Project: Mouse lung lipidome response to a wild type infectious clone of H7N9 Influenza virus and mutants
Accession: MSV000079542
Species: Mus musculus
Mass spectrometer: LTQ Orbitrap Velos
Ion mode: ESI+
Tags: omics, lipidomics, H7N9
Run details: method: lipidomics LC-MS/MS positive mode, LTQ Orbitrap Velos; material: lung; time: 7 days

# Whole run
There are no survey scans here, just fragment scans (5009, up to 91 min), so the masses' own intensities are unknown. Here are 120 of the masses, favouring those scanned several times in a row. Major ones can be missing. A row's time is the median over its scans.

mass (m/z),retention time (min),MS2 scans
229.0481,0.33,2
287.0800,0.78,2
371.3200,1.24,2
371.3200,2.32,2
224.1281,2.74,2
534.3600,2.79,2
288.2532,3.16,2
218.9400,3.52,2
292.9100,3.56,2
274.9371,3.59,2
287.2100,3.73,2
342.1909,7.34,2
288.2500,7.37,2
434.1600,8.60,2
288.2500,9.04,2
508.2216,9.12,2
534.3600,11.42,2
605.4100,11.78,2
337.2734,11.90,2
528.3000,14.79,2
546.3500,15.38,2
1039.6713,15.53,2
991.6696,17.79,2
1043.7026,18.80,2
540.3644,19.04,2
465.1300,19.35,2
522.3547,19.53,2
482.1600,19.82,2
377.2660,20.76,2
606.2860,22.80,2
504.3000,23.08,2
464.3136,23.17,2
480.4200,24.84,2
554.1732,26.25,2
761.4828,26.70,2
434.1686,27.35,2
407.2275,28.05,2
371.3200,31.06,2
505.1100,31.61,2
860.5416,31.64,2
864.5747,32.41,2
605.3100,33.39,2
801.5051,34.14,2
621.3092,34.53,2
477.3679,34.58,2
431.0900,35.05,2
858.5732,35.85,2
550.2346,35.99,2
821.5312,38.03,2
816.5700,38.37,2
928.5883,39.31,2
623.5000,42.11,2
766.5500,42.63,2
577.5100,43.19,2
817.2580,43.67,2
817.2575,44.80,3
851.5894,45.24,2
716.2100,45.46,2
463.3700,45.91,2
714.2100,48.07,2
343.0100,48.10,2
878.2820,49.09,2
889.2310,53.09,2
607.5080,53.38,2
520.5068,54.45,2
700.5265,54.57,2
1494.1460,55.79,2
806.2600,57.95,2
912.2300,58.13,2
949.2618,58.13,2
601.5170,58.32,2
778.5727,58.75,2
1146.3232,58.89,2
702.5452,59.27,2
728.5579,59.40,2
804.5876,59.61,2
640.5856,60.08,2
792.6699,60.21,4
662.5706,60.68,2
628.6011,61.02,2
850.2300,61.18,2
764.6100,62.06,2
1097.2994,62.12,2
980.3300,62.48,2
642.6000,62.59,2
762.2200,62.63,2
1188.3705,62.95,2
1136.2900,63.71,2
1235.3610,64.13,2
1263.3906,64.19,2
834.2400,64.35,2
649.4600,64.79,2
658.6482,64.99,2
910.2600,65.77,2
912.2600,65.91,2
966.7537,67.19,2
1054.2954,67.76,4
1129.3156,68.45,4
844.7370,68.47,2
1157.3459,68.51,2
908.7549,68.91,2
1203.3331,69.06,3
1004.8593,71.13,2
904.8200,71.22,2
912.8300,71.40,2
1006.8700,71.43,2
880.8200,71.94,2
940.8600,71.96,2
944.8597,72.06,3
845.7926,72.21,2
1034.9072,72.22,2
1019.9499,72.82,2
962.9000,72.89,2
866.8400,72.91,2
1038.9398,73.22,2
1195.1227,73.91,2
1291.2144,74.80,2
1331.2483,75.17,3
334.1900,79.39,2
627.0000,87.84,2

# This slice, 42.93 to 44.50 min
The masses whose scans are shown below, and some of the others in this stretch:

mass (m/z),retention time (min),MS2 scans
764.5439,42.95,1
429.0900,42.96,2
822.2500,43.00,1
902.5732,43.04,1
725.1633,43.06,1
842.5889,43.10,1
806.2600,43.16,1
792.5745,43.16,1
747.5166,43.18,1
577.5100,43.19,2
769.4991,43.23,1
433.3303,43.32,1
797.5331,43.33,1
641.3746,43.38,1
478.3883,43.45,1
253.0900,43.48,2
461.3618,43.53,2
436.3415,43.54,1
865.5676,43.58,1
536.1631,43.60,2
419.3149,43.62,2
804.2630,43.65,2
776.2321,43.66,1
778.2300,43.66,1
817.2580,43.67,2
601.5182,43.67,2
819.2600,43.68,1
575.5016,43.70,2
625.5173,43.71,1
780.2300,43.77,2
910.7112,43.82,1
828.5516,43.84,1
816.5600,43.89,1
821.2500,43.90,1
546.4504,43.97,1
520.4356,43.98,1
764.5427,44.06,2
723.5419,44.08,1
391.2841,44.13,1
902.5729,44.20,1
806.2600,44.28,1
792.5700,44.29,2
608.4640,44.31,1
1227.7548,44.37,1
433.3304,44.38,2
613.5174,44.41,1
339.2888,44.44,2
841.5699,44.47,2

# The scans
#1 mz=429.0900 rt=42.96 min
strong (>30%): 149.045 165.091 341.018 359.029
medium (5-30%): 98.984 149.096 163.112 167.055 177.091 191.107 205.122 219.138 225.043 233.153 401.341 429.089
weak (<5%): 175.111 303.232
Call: Likely siloxane background ion. (p = 0.95)

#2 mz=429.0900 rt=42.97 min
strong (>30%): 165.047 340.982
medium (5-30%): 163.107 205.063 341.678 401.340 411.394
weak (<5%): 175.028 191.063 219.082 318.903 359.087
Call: Likely siloxane background ion. This scan alone may not settle the call. (p = 0.93)

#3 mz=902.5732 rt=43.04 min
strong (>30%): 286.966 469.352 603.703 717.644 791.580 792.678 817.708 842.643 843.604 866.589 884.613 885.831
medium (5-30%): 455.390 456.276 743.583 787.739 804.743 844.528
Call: Best ion formula, uncertain: C47H85NO13P+.

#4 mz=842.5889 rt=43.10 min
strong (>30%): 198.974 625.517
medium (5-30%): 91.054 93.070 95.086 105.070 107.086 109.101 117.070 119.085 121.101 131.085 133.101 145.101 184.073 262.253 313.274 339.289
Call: Tentatively the lipid PC 38:4;O2 (C46H84NO10P, [M+H]+). The call may need more than this one scan. (p = 0.58).
Peak formulas, by exact mass:
  339.289 = C21H39O3+
  313.274 = C19H37O3+
  262.253 = C18H32N+
  184.073 = C5H15NO4P+
  145.101 = C11H13+
  133.101 = C10H13+
  131.085 = C10H11+
  121.101 = C9H13+
  119.085 = C9H11+
  117.070 = C9H9+
  109.101 = C8H13+
  107.086 = C8H11+
  105.070 = C8H9+
  95.086 = C7H11+
  93.070 = C7H9+
  91.054 = C7H7+

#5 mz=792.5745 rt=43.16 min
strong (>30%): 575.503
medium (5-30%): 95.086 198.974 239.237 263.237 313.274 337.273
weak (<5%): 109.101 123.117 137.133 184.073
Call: Best ion formula, uncertain: C42H83NO10P+. (p = 0.62).
Peak formulas, by exact mass:
  575.503 = C37H67O4+
  337.273 = C21H37O3+
  313.274 = C19H37O3+
  263.237 = C18H31O+
  239.237 = C16H31O+
  109.101 = C8H13+
  95.086 = C7H11+

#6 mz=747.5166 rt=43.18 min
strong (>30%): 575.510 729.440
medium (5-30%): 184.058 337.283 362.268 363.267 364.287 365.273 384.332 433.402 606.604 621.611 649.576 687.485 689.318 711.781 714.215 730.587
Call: Best ion formula, uncertain: C40H76O10P+.

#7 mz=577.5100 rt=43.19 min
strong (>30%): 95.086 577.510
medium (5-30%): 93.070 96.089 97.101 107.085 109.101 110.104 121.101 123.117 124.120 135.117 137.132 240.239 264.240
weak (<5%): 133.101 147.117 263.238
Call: By mass alone: 147.117 C11H15+, 137.132 C10H17+, 135.117 C10H15+, 133.101 C10H13+, 123.117 C9H15+, 121.101 C9H13+, 109.101 C8H13+, 107.085 C8H11+, 97.101 C7H13+, 95.086 C7H11+, 93.070 C7H9+.

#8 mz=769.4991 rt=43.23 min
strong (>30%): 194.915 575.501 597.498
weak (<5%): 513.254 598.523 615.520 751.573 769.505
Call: Best ion formula, uncertain: C42H74O10P+.
Peak formulas, by exact mass:
  769.505 = C42H74O10P+ precursor
  615.520 = C36H71O7+
  597.498 = C36H70O4P+
  575.501 = C37H67O4+

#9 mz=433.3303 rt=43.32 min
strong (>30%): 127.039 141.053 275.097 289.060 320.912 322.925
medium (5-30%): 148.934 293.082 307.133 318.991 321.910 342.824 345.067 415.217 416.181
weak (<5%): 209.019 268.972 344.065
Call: Best ion formula, uncertain: C27H45O4+. This scan alone may not settle the call. Some main peaks are unassigned, so the spectrum may be mixed.

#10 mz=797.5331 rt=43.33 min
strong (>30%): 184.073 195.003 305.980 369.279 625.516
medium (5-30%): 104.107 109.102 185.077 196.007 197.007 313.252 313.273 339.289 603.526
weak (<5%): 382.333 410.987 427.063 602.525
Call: By mass alone: 109.102 C8H13+, 104.107 C5H14NO+.

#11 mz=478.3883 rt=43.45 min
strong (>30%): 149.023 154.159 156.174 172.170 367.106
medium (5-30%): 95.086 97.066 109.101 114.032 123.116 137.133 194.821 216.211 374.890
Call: Best ion formula, uncertain: C29H52NO4+. This scan alone may not settle the call. (p = 0.71).
Peak formulas, by exact mass:
  172.170 = C10H22NO+
  156.174 = C10H22N+
  154.159 = C10H20N+
  149.023 = C8H5O3+
  137.133 = C10H17+
  123.116 = C9H15+
  109.101 = C8H13+
  97.066 = C6H9O+
  95.086 = C7H11+

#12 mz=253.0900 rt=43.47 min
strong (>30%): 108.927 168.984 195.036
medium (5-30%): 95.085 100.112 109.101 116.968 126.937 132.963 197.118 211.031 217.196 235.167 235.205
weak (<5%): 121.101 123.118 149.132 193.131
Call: By mass alone: 109.101 C8H13+, 95.085 C7H11+.

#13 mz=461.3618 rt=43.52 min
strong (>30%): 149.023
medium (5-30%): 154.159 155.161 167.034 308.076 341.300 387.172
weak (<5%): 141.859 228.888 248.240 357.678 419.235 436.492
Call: Best ion formula, uncertain: C29H49O4+. This ion alone may not settle the call. (p = 0.52).
Peak formulas, by exact mass:
  167.034 = C8H7O4+
  149.023 = C8H5O3+

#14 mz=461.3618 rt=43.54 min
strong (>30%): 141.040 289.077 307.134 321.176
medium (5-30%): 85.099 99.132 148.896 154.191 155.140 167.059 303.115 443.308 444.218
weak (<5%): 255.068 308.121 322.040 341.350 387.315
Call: The ion is C29H49O4+. This scan alone may not settle the call. Some main peaks are unassigned, so the spectrum may be mixed.

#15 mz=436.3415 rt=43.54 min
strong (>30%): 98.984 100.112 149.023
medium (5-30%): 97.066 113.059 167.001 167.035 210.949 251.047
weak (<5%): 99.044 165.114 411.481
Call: Best ion formula, uncertain: C26H46NO4+. This ion alone may not settle the call. (p = 0.85).
Peak formulas, by exact mass:
  167.035 = C8H7O4+
  149.023 = C8H5O3+
  113.059 = C6H9O2+
  99.044 = C5H7O2+
  97.066 = C6H9O+

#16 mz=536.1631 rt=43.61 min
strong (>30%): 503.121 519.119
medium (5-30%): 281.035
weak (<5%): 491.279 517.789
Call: Likely siloxane background ion. This scan alone may not settle the call. (p = 0.93)

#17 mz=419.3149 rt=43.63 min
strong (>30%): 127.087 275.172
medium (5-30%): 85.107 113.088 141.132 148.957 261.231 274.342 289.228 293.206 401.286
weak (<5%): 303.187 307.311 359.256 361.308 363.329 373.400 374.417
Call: The ion is C26H43O4+. This scan alone may not settle the call. Some main peaks are unassigned, so the spectrum may be mixed.

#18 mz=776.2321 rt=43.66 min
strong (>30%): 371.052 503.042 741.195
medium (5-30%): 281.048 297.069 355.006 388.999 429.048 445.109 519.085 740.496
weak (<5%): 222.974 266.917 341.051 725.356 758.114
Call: Likely siloxane background ion. This scan alone may not settle the call. (p = 0.93)

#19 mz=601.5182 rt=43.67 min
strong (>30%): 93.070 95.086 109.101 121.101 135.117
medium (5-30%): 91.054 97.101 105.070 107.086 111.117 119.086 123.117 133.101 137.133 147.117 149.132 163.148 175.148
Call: Ion C39H69O4+, likely [M+H-H2O]+ of C39H70O5; structure open. (p = 0.83).
Peak formulas, by exact mass:
  175.148 = C13H19+
  163.148 = C12H19+
  149.132 = C11H17+
  147.117 = C11H15+
  137.133 = C10H17+
  135.117 = C10H15+
  133.101 = C10H13+
  123.117 = C9H15+
  121.101 = C9H13+
  119.086 = C9H11+
  111.117 = C8H15+
  109.101 = C8H13+
  107.086 = C8H11+
  105.070 = C8H9+
  97.101 = C7H13+
  95.086 = C7H11+
  93.070 = C7H9+
  91.054 = C7H7+

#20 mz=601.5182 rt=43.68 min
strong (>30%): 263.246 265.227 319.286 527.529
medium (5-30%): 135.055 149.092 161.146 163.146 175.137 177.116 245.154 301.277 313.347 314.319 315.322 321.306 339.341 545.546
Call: Best ion formula, uncertain: C39H69O4+. This scan alone may not settle the call.

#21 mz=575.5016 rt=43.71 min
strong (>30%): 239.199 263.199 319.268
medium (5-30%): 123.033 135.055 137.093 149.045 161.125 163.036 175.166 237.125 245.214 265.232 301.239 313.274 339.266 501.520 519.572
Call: Best ion formula, uncertain: C37H67O4+.

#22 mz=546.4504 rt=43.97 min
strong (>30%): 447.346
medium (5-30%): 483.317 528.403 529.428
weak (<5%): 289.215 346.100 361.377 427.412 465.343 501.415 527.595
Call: Best ion formula, uncertain: C34H60NO4+. (p = 0.76).
Peak formulas, by exact mass:
  447.346 = C28H47O4+ (loss of C6H13N)

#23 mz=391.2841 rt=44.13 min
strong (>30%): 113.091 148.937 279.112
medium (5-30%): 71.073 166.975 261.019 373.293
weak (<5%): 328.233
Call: Best ion formula, uncertain: C24H39O4+. This scan alone may not settle the call. Some main peaks are unassigned, so the spectrum may be mixed.

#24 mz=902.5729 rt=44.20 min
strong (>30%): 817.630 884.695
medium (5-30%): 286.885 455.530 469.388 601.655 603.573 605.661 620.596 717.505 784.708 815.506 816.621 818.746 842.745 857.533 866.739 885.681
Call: Best ion formula, uncertain: C47H85NO13P+. Some main peaks are unassigned, so the spectrum may be mixed.

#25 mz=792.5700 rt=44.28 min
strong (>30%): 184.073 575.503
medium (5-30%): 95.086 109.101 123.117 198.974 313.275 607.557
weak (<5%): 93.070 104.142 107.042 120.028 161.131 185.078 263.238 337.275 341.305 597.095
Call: By mass alone: 123.117 C9H15+, 109.101 C8H13+, 95.086 C7H11+.

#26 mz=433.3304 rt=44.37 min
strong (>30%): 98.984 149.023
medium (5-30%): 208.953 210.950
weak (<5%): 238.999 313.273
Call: Best ion formula, uncertain: C27H45O4+. Some main peaks are unassigned, so the spectrum may be mixed.

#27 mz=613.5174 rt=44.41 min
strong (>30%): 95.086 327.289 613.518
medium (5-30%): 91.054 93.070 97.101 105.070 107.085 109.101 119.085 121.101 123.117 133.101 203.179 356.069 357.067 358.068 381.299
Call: Best ion formula, uncertain: C40H69O4+.
Peak formulas, by exact mass:
  613.518 = C40H69O4+ precursor
  381.299 = C23H41O4+
  327.289 = C20H39O3+
  203.179 = C15H23+
  133.101 = C10H13+
  123.117 = C9H15+
  121.101 = C9H13+
  119.085 = C9H11+
  109.101 = C8H13+
  107.085 = C8H11+
  105.070 = C8H9+
  97.101 = C7H13+
  95.086 = C7H11+
  93.070 = C7H9+
  91.054 = C7H7+

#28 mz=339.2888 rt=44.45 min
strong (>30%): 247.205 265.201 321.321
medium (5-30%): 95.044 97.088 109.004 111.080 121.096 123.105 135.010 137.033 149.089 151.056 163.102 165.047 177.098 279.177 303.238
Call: The ion is C21H39O3+. This scan alone may not settle the call. Some main peaks are unassigned, so the spectrum may be mixed.

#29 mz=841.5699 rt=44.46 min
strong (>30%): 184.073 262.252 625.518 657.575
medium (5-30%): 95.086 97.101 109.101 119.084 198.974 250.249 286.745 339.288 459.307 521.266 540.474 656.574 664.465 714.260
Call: By mass alone: 109.101 C8H13+, 97.101 C7H13+, 95.086 C7H11+.

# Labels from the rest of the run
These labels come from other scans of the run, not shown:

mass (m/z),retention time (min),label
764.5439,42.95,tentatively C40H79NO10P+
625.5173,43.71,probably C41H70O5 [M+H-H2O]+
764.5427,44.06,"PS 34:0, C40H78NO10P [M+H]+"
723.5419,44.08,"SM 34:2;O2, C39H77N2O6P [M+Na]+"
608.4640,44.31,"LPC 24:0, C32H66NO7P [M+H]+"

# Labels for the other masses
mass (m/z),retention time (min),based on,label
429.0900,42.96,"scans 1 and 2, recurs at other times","probably a siloxane background ion (perhaps background, or a peak's tail)"
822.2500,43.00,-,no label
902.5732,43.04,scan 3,tentatively C47H85NO13P+
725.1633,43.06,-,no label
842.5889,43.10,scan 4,"tentatively PC 38:4;O2, C46H84NO10P [M+H]+"
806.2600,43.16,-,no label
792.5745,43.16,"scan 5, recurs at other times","tentatively C42H83NO10P+ (perhaps background, or a peak's tail)"
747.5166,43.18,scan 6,tentatively C40H76O10P+
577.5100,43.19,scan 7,no label
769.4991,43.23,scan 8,tentatively C42H74O10P+
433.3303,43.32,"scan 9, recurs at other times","tentatively C27H45O4+ (the spectrum may be mixed) (perhaps background, or a peak's tail)"
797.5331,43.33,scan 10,no label
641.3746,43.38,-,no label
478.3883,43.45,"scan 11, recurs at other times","tentatively C29H52NO4+ (perhaps background, or a peak's tail)"
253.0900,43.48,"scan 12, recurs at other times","no label (perhaps background, or a peak's tail)"
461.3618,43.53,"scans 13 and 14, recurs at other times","tentatively C29H49O4+ (perhaps background, or a peak's tail)"
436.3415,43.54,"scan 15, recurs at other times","tentatively C26H46NO4+ (perhaps background, or a peak's tail)"
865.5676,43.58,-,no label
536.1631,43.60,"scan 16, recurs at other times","probably a siloxane background ion (perhaps background, or a peak's tail)"
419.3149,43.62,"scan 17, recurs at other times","probably C26H43O4+ (the spectrum may be mixed) (perhaps background, or a peak's tail)"
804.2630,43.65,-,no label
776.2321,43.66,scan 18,probably a siloxane background ion
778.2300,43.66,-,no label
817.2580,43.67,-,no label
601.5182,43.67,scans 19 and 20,probably C39H70O5 [M+H-H2O]+
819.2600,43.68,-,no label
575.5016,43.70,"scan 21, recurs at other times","tentatively C37H67O4+ (perhaps background, or a peak's tail)"
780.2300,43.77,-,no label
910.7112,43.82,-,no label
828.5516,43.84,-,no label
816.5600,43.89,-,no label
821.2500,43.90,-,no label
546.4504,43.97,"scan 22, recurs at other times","tentatively C34H60NO4+ (perhaps background, or a peak's tail)"
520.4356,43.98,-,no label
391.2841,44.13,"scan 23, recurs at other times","tentatively C24H39O4+ (the spectrum may be mixed) (perhaps background, or a peak's tail)"
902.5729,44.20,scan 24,tentatively C47H85NO13P+ (the spectrum may be mixed)
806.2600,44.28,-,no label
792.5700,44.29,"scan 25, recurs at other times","no label (perhaps background, or a peak's tail)"
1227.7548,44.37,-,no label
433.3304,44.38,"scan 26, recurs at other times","tentatively C27H45O4+ (the spectrum may be mixed) (perhaps background, or a peak's tail)"
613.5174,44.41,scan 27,tentatively C40H69O4+
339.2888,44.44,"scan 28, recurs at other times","probably C21H39O3+ (the spectrum may be mixed) (perhaps background, or a peak's tail)"
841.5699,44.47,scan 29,no label